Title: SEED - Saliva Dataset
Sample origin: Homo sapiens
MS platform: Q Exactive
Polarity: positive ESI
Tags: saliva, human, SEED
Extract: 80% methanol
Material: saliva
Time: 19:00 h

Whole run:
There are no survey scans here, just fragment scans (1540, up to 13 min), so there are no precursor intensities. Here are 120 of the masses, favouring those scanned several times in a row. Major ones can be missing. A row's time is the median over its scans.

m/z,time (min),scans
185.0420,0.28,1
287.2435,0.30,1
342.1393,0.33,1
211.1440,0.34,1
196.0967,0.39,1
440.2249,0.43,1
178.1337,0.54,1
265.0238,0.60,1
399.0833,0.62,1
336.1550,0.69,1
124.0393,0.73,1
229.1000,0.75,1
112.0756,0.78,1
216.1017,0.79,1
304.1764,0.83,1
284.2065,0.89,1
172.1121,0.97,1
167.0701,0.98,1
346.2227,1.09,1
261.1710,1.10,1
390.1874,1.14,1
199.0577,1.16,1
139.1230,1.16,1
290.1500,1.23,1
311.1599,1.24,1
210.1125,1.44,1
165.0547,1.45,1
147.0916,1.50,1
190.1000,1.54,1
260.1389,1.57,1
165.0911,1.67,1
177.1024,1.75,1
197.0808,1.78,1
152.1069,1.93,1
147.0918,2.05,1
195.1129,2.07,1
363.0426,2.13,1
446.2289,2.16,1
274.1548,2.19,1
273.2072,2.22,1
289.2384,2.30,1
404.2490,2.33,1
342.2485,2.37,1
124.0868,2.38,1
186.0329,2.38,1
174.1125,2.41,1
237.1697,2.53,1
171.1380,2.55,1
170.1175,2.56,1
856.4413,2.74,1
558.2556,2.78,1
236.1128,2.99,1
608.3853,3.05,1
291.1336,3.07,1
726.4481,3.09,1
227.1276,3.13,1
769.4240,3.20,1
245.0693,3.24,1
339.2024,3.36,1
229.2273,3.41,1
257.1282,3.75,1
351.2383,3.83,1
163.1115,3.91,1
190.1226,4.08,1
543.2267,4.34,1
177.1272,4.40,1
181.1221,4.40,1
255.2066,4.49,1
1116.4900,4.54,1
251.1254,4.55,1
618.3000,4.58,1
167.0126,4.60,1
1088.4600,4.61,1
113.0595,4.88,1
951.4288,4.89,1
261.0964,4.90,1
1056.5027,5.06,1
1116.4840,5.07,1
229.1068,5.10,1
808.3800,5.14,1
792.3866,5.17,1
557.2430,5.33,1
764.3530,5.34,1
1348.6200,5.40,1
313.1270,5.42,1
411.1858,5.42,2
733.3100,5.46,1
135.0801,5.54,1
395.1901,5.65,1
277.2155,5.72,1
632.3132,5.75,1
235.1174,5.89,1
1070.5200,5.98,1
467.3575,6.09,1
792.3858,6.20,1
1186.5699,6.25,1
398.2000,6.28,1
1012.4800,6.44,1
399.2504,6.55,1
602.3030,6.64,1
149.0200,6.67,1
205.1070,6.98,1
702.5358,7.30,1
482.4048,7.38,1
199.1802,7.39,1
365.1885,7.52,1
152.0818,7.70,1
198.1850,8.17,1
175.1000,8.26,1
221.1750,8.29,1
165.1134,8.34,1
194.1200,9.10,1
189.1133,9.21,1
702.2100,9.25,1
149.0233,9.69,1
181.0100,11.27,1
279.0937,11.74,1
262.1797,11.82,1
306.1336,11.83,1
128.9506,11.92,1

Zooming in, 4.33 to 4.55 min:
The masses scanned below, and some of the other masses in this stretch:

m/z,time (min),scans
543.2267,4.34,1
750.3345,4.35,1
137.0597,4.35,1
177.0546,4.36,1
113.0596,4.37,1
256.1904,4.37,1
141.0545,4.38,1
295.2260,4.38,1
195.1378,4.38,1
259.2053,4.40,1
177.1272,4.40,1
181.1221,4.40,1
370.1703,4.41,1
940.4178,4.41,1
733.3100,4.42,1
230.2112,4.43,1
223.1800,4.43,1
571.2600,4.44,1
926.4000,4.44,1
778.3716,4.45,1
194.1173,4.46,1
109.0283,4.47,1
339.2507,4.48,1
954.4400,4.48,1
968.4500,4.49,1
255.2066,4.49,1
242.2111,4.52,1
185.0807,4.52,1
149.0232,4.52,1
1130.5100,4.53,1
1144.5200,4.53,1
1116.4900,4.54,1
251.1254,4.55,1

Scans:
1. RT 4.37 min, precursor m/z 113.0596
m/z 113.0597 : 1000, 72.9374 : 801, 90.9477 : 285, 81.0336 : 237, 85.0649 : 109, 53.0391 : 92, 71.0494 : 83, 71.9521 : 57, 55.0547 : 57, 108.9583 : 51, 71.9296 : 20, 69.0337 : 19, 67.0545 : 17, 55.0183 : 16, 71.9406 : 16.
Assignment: Likely formula C6H8O2 ([M+H]+, ion C6H9O2+).

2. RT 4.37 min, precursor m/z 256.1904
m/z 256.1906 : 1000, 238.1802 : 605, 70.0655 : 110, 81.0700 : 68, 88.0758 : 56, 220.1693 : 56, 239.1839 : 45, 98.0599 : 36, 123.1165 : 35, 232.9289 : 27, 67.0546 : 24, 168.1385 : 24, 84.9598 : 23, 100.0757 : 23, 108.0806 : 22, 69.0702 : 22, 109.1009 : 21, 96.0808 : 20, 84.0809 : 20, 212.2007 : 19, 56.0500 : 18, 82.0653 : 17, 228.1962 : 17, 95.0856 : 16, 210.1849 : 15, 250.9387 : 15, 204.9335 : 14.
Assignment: Likely formula C14H25NO3 ([M+H]+, ion C14H26NO3+). Estimated probability 0.81.
Fragment ions: 256.1906: precursor | 238.1802: C14H24NO2+ loss of H2O | 220.1693: C14H22NO+ loss of 2 H2O | 123.1165: C9H15+ | 98.0599: C5H8NO+ | 88.0758: C4H10NO+ | 81.0700: C6H9+ | 70.0655: C4H8N+ | 67.0546: C5H7+

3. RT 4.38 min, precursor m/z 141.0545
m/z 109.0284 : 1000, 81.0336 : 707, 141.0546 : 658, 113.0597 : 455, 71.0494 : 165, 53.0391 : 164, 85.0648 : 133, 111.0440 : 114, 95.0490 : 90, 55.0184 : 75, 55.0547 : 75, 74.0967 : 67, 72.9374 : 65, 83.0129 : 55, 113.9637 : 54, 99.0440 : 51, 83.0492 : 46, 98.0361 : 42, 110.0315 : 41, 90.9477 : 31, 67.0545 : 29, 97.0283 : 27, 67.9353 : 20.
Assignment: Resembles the [M+H]+ spectrum of Phloroglucinol (Oc1cc(O)cc(O)c1, m/z 127.0390); the precursor differs by +CH2. Likely C7H8O3, observed as [M+H]+. The link is tentative.
Fragment ions: 141.0546: precursor | 113.0597: C6H9O2+ loss of CO | 109.0284: C6H5O2+ loss of CH4O | 99.0440: C5H7O2+ loss of C2H2O | 95.0490: C6H7O+ loss of CH2O2 | 85.0648: C5H9O+ loss of C2O2 | 83.0129: C4H3O2+ loss of C3H6O | 81.0336: C5H5O+ loss of C2H4O2 | 71.0494: C4H7O+ loss of C3H2O2 | 67.0545: C5H7+ loss of C2H2O3 | 53.0391: C4H5+ loss of C3H4O3

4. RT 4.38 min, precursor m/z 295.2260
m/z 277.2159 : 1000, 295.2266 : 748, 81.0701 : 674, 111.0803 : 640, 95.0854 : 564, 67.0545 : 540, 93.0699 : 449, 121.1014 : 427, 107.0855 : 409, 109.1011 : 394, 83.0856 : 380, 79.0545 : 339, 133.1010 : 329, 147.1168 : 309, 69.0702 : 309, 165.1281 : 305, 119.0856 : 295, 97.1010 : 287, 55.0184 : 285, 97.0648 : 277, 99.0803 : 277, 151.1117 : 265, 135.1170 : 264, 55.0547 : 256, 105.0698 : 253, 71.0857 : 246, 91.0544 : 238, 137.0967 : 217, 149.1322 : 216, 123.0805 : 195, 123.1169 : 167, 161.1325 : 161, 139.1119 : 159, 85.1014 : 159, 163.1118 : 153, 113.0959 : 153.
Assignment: Ion formula C18H31O3+; adduct and structure open. Estimated probability 1.00.
Fragment ions: 295.2266: precursor | 277.2159: C18H29O2+ loss of H2O | 165.1281: C11H17O+ | 163.1118: C11H15O+ | 161.1325: C12H17+ | 151.1117: C10H15O+ | 149.1322: C11H17+ | 147.1168: C11H15+ | 139.1119: C9H15O+ | 137.0967: C9H13O+ | 135.1170: C10H15+ | 133.1010: C10H13+ | 123.1169: C9H15+ | 123.0805: C8H11O+ | 121.1014: C9H13+ | 119.0856: C9H11+ | 113.0959: C7H13O+ | 111.0803: C7H11O+ | 109.1011: C8H13+ | 107.0855: C8H11+ | 105.0698: C8H9+ | 99.0803: C6H11O+ | 97.1010: C7H13+ | 97.0648: C6H9O+ | 95.0854: C7H11+ | 93.0699: C7H9+ | 91.0544: C7H7+ | 85.1014: C6H13+ | 83.0856: C6H11+ | 81.0701: C6H9+ | 79.0545: C6H7+ | 71.0857: C5H11+ | 69.0702: C5H9+ | 67.0545: C5H7+ | 55.0547: C4H7+ | 55.0184: C3H3O+

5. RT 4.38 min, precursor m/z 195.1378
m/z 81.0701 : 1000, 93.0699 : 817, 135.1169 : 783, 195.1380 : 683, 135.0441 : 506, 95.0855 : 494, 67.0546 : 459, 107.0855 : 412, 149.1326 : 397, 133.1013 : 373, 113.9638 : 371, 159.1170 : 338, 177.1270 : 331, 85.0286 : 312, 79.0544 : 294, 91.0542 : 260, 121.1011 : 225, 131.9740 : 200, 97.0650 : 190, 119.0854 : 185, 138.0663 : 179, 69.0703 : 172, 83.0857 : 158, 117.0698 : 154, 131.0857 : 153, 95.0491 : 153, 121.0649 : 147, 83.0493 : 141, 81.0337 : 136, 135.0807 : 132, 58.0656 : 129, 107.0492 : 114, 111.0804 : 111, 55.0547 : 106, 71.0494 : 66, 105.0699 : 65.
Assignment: Ion formula C12H19O2+; adduct and structure open. Estimated probability 1.00.
Fragment ions: 195.1380: precursor | 177.1270: C12H17O+ loss of H2O | 159.1170: C12H15+ loss of 2 H2O | 149.1326: C11H17+ loss of CH2O2 | 135.1169: C10H15+ loss of C2H4O2 | 135.0807: C9H11O+ loss of C3H8O | 133.1013: C10H13+ loss of C2H6O2 | 131.0857: C10H11+ | 121.1011: C9H13+ loss of C3H6O2 | 121.0649: C8H9O+ loss of C4H10O | 119.0854: C9H11+ loss of C3H8O2 | 117.0698: C9H9+ | 111.0804: C7H11O+ loss of C5H8O | 107.0855: C8H11+ loss of C4H8O2 | 107.0492: C7H7O+ loss of C5H12O | 105.0699: C8H9+ loss of C4H10O2 | 97.0650: C6H9O+ loss of C6H10O | 95.0855: C7H11+ | 95.0491: C6H7O+ | 93.0699: C7H9+ | 91.0542: C7H7+ | 85.0286: C4H5O2+ | 83.0857: C6H11+ | 83.0493: C5H7O+ | 81.0701: C6H9+ | 81.0337: C5H5O+ | 79.0544: C6H7+ | 71.0494: C4H7O+ | 69.0703: C5H9+ | 67.0546: C5H7+ | 55.0547: C4H7+

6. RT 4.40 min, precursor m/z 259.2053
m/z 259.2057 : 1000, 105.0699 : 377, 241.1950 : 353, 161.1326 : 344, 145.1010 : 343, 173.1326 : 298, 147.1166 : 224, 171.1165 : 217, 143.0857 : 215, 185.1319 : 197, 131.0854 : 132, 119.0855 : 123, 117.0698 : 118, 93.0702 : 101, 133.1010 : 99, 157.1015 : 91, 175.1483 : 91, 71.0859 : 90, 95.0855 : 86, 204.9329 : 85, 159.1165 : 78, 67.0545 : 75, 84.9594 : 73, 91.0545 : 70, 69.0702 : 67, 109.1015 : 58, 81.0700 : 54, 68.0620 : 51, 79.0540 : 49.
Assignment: Ion formula C18H27O+; adduct and structure open. Estimated probability 1.00.
Fragment ions: 259.2057: precursor | 241.1950: C18H25+ loss of H2O | 185.1319: C14H17+ loss of C4H10O | 175.1483: C13H19+ loss of C5H8O | 173.1326: C13H17+ loss of C5H10O | 171.1165: C13H15+ loss of C5H12O | 161.1326: C12H17+ loss of C6H10O | 159.1165: C12H15+ | 157.1015: C12H13+ | 147.1166: C11H15+ | 145.1010: C11H13+ | 143.0857: C11H11+ | 133.1010: C10H13+ | 131.0854: C10H11+ | 119.0855: C9H11+ | 117.0698: C9H9+ | 109.1015: C8H13+ | 105.0699: C8H9+ | 95.0855: C7H11+ | 93.0702: C7H9+ | 91.0545: C7H7+ | 81.0700: C6H9+ | 79.0540: C6H7+ | 71.0859: C5H11+ | 69.0702: C5H9+ | 67.0545: C5H7+

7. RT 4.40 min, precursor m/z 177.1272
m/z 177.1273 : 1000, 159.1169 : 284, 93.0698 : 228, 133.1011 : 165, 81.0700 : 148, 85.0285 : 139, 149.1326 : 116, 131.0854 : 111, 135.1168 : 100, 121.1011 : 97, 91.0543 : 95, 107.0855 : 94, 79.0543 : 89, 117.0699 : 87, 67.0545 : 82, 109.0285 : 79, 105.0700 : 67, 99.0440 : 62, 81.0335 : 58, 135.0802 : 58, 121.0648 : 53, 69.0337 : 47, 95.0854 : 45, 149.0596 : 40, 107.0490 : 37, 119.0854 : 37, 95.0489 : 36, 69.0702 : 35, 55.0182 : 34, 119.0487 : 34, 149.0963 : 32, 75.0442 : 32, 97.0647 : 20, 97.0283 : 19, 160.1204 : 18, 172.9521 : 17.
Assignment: Ion formula C12H17O+; adduct and structure open. Estimated probability 1.00.
Fragment ions: 177.1273: precursor | 159.1169: C12H15+ loss of H2O | 149.1326: C11H17+ loss of CO | 149.0963: C10H13O+ loss of C2H4 | 135.1168: C10H15+ loss of C2H2O | 135.0802: C9H11O+ loss of C3H6 | 133.1011: C10H13+ loss of C2H4O | 131.0854: C10H11+ loss of C2H6O | 121.1011: C9H13+ loss of C3H4O | 121.0648: C8H9O+ loss of C4H8 | 119.0854: C9H11+ loss of C3H6O | 119.0487: C8H7O+ loss of C4H10 | 117.0699: C9H9+ loss of C3H8O | 107.0855: C8H11+ loss of C4H6O | 107.0490: C7H7O+ loss of C5H10 | 105.0700: C8H9+ loss of C4H8O | 97.0647: C6H9O+ loss of C6H8 | 95.0854: C7H11+ loss of C5H6O | 95.0489: C6H7O+ loss of C6H10 | 93.0698: C7H9+ loss of C5H8O | 91.0543: C7H7+ loss of C5H10O | 81.0700: C6H9+ loss of C6H8O | 81.0335: C5H5O+ loss of C7H12 | 79.0543: C6H7+ loss of C6H10O | 69.0702: C5H9+ | 69.0337: C4H5O+ | 67.0545: C5H7+ | 55.0182: C3H3O+

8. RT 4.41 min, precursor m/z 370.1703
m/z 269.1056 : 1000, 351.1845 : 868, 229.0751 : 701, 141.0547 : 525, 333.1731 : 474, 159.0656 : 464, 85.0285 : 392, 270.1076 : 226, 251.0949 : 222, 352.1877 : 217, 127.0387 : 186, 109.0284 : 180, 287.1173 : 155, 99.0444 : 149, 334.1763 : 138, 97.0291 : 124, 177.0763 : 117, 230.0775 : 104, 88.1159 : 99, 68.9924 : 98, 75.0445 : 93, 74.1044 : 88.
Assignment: Ion formula probably C14H28NO10+. This ion alone may not settle the call.

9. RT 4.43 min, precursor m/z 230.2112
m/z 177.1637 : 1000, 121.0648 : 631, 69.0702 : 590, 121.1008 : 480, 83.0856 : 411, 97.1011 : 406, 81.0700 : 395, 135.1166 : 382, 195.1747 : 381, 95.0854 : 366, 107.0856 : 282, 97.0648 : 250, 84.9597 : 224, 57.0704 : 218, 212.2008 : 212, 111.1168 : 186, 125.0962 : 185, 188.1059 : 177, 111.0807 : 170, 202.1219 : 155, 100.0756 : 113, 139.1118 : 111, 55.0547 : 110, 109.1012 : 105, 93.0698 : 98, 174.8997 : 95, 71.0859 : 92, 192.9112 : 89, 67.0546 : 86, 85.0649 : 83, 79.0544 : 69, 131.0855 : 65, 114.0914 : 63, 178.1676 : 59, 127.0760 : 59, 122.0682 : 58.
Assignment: Ion formula C13H28NO2+; adduct and structure open. Estimated probability 0.99. Class: Fatty Acyls.
Fragment ions: 212.2008: C13H26NO+ loss of H2O | 195.1747: C13H23O+ loss of H2O + NH3 | 177.1637: C13H21+ loss of 2 H2O + NH3 | 135.1166: C10H15+ | 125.0962: C8H13O+ | 121.1008: C9H13+ | 114.0914: C6H12NO+ | 111.1168: C8H15+ | 111.0807: C7H11O+ | 109.1012: C8H13+ | 107.0856: C8H11+ | 100.0756: C5H10NO+ | 97.1011: C7H13+ | 97.0648: C6H9O+ | 95.0854: C7H11+ | 93.0698: C7H9+ | 85.0649: C5H9O+ | 83.0856: C6H11+ | 81.0700: C6H9+ | 79.0544: C6H7+ | 71.0859: C5H11+ | 69.0702: C5H9+ | 67.0546: C5H7+ | 57.0704: C4H9+ | 55.0547: C4H7+

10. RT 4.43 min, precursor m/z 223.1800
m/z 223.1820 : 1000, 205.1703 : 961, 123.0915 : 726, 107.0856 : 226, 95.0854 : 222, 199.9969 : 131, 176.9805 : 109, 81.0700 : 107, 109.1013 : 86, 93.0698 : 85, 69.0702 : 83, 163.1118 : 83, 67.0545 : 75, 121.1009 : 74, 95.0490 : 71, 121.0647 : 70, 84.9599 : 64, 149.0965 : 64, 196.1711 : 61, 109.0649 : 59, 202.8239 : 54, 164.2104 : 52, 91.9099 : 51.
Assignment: Ion formula C13H23N2O+; adduct and structure open. Estimated probability 0.92.
Fragment ions: 223.1820: precursor | 205.1703: C13H21N2+ loss of H2O | 163.1118: C11H15O+ loss of C2H8N2 | 149.0965: C10H13O+ loss of C3H10N2 | 123.0915: C7H11N2+ | 121.1009: C9H13+ | 121.0647: C8H9O+ | 109.1013: C8H13+ | 109.0649: C7H9O+ | 107.0856: C8H11+ | 95.0854: C7H11+ | 95.0490: C6H7O+ | 93.0698: C7H9+ | 81.0700: C6H9+ | 69.0702: C5H9+ | 67.0545: C5H7+

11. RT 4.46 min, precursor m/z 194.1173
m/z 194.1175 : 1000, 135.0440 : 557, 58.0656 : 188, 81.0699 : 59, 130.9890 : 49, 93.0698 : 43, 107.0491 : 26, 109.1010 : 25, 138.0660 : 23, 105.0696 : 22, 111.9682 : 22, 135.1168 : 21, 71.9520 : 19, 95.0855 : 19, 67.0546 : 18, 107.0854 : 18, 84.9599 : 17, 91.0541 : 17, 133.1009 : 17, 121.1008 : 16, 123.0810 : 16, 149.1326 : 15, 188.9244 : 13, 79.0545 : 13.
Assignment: Ion formula C11H16NO2+; adduct and structure open. Estimated probability 1.00.
Fragment ions: 194.1175: precursor | 135.0440: C8H7O2+ loss of C3H9N | 109.1010: C8H13+ loss of C3H3NO2 | 107.0491: C7H7O+ loss of C4H9NO | 93.0698: C7H9+ | 81.0699: C6H9+ | 58.0656: C3H8N+

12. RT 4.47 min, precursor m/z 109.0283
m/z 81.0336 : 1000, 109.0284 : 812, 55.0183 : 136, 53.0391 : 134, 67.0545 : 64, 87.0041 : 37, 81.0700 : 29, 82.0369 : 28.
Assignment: Ion formula C6H5O2+; adduct and structure open. Estimated probability 1.00.
Fragment ions: 109.0284: precursor | 81.0336: C5H5O+ loss of CO | 55.0183: C3H3O+ loss of C3H2O | 53.0391: C4H5+ loss of C2O2

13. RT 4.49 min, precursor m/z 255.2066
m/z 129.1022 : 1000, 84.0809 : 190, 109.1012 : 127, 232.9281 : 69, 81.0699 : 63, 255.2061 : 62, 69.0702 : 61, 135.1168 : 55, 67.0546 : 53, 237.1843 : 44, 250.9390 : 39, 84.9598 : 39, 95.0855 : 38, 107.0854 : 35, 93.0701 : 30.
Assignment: Ion formula C14H27N2O2+; adduct and structure open. Estimated probability 0.99. Class: Carboxylic acids and derivatives.
Fragment ions: 255.2061: precursor | 135.1168: C10H15+ | 129.1022: C6H13N2O+ | 109.1012: C8H13+ | 84.0809: C5H10N+ | 81.0699: C6H9+ | 69.0702: C5H9+ | 67.0546: C5H7+

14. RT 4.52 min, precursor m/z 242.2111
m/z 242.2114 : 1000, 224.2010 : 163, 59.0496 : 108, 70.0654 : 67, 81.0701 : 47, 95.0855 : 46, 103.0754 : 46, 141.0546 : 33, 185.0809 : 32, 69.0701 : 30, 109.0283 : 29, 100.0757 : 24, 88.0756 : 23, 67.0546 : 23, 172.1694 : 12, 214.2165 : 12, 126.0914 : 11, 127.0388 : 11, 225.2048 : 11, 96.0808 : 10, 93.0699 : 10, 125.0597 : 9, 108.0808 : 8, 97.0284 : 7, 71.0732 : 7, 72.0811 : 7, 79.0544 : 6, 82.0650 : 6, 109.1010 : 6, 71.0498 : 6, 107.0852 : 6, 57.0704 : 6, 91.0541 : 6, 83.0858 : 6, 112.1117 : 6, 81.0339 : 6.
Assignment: Likely formula C14H27NO2 ([M+H]+, ion C14H28NO2+). Estimated probability 0.72.
Fragment ions: 242.2114: precursor | 224.2010: C14H26NO+ loss of H2O | 214.2165: C13H28NO+ loss of CO | 172.1694: C10H22NO+ loss of C4H6O | 126.0914: C7H12NO+ | 125.0597: C7H9O2+ | 108.0808: C7H10N+ | 103.0754: C5H11O2+ | 100.0757: C5H10NO+ | 97.0284: C5H5O2+ | 96.0808: C6H10N+ | 95.0855: C7H11+ | 93.0699: C7H9+ | 88.0756: C4H10NO+ | 81.0701: C6H9+ | 70.0654: C4H8N+ | 69.0701: C5H9+ | 67.0546: C5H7+ | 59.0496: C3H7O+

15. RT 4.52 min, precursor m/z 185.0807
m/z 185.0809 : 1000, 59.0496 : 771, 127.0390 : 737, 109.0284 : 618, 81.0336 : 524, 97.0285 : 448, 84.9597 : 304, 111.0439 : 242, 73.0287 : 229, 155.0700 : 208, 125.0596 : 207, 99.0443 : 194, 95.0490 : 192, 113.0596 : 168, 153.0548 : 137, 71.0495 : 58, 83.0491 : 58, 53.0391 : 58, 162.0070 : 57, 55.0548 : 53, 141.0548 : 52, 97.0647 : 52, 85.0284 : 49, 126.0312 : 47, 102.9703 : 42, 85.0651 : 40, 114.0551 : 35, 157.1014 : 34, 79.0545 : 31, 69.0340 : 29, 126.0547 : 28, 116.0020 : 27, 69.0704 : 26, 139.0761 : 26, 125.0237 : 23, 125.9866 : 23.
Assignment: Ion formula C9H13O4+; adduct and structure open. Estimated probability 0.99.
Fragment ions: 185.0809: precursor | 155.0700: C8H11O3+ loss of CH2O | 153.0548: C8H9O3+ loss of CH4O | 141.0548: C7H9O3+ loss of C2H4O | 127.0390: C6H7O3+ loss of C3H6O | 125.0596: C7H9O2+ loss of C2H4O2 | 113.0596: C6H9O2+ loss of C3H4O2 | 111.0439: C6H7O2+ loss of C3H6O2 | 109.0284: C6H5O2+ loss of C3H8O2 | 99.0443: C5H7O2+ loss of C4H6O2 | 97.0647: C6H9O+ loss of C3H4O3 | 97.0285: C5H5O2+ loss of C4H8O2 | 95.0490: C6H7O+ loss of C3H6O3 | 85.0651: C5H9O+ | 85.0284: C4H5O2+ | 83.0491: C5H7O+ | 81.0336: C5H5O+ | 79.0545: C6H7+ | 73.0287: C3H5O2+ | 71.0495: C4H7O+ | 59.0496: C3H7O+ | 55.0548: C4H7+ | 53.0391: C4H5+

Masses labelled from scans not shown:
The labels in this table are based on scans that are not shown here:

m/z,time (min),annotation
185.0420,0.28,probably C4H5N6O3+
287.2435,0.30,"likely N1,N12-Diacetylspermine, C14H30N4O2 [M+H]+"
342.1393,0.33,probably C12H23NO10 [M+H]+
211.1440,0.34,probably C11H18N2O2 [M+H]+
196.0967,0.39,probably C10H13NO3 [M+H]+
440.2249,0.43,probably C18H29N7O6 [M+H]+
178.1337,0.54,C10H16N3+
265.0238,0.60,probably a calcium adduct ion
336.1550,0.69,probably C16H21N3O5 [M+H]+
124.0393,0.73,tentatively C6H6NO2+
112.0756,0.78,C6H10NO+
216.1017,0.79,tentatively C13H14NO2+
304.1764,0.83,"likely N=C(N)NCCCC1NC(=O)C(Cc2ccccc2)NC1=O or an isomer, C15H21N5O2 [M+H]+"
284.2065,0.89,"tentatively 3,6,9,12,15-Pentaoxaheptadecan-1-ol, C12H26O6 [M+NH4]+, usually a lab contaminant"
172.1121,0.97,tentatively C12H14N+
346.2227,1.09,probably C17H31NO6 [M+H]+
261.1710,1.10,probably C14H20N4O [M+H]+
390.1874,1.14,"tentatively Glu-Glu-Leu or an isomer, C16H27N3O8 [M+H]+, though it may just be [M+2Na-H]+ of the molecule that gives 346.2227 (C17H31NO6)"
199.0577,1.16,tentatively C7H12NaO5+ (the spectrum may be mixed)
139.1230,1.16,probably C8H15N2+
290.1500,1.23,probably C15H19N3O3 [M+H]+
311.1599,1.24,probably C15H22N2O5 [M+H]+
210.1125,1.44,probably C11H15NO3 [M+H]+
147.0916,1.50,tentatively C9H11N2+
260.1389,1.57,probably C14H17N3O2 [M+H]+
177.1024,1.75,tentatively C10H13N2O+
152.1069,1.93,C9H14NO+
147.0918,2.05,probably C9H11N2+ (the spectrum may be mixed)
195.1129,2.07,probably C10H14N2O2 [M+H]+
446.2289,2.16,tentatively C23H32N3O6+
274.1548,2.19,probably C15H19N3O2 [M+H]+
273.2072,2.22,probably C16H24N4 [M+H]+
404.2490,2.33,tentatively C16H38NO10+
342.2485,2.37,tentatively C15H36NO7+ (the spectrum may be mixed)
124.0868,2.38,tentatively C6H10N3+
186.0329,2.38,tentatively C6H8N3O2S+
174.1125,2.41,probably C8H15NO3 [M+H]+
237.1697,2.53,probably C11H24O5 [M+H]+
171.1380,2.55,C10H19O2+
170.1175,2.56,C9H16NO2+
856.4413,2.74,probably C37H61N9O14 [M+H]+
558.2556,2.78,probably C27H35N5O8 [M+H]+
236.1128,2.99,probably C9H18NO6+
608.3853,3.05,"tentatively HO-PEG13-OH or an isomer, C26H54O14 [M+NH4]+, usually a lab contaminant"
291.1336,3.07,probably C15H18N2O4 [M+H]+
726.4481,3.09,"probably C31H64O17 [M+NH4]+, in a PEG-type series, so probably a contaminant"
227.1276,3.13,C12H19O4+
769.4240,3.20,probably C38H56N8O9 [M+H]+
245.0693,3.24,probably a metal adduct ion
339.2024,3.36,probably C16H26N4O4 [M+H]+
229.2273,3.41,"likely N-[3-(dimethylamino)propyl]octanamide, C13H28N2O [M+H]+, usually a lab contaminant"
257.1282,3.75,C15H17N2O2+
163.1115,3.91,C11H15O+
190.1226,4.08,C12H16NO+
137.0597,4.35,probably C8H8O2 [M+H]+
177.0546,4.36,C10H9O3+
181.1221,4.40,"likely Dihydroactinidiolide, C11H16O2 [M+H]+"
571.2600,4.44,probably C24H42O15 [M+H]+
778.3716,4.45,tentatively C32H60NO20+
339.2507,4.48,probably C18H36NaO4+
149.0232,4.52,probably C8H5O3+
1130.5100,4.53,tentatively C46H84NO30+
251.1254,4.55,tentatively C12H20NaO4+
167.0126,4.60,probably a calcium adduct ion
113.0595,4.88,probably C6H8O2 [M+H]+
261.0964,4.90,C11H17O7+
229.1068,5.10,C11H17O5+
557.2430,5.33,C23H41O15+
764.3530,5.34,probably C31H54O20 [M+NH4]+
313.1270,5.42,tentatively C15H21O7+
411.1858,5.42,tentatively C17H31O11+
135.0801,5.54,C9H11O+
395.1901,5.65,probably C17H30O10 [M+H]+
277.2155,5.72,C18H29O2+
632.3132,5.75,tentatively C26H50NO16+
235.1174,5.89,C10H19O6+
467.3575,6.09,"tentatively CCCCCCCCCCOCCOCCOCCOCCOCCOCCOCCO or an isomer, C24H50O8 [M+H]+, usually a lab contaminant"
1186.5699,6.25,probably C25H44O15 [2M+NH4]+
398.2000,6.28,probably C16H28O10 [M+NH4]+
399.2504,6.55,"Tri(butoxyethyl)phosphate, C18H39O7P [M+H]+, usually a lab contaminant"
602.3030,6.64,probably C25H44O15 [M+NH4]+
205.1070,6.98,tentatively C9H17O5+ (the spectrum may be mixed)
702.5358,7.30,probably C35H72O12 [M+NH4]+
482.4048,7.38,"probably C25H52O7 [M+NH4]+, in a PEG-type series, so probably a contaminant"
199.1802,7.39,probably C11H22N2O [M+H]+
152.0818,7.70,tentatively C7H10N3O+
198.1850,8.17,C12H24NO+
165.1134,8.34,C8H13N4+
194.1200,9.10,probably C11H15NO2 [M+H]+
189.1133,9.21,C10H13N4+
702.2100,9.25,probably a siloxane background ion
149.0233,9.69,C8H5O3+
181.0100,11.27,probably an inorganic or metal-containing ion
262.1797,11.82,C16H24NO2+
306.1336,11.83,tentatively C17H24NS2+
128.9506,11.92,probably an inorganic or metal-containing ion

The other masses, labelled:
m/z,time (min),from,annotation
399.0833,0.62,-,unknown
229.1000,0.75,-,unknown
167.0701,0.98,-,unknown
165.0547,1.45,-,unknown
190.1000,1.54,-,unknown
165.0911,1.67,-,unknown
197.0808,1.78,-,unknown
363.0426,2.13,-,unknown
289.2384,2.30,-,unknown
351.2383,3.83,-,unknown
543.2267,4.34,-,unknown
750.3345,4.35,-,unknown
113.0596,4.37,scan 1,probably C6H8O2 [M+H]+
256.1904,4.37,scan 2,probably C14H25NO3 [M+H]+
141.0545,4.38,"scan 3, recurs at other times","probably C7H8O3 [M+H]+ (perhaps background, or a peak's tail)"
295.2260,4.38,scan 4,C18H31O3+
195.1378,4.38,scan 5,C12H19O2+
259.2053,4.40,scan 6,C18H27O+
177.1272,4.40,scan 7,C12H17O+
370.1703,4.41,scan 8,tentatively C14H28NO10+
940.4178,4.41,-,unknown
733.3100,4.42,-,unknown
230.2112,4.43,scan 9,C13H28NO2+
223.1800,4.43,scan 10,C13H23N2O+
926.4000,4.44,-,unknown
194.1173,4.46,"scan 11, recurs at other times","C11H16NO2+ (perhaps background, or a peak's tail)"
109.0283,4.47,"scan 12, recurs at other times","C6H5O2+ (perhaps background, or a peak's tail)"
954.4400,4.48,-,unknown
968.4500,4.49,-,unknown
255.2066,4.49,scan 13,C14H27N2O2+
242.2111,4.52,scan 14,probably C14H27NO2 [M+H]+
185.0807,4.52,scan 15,C9H13O4+
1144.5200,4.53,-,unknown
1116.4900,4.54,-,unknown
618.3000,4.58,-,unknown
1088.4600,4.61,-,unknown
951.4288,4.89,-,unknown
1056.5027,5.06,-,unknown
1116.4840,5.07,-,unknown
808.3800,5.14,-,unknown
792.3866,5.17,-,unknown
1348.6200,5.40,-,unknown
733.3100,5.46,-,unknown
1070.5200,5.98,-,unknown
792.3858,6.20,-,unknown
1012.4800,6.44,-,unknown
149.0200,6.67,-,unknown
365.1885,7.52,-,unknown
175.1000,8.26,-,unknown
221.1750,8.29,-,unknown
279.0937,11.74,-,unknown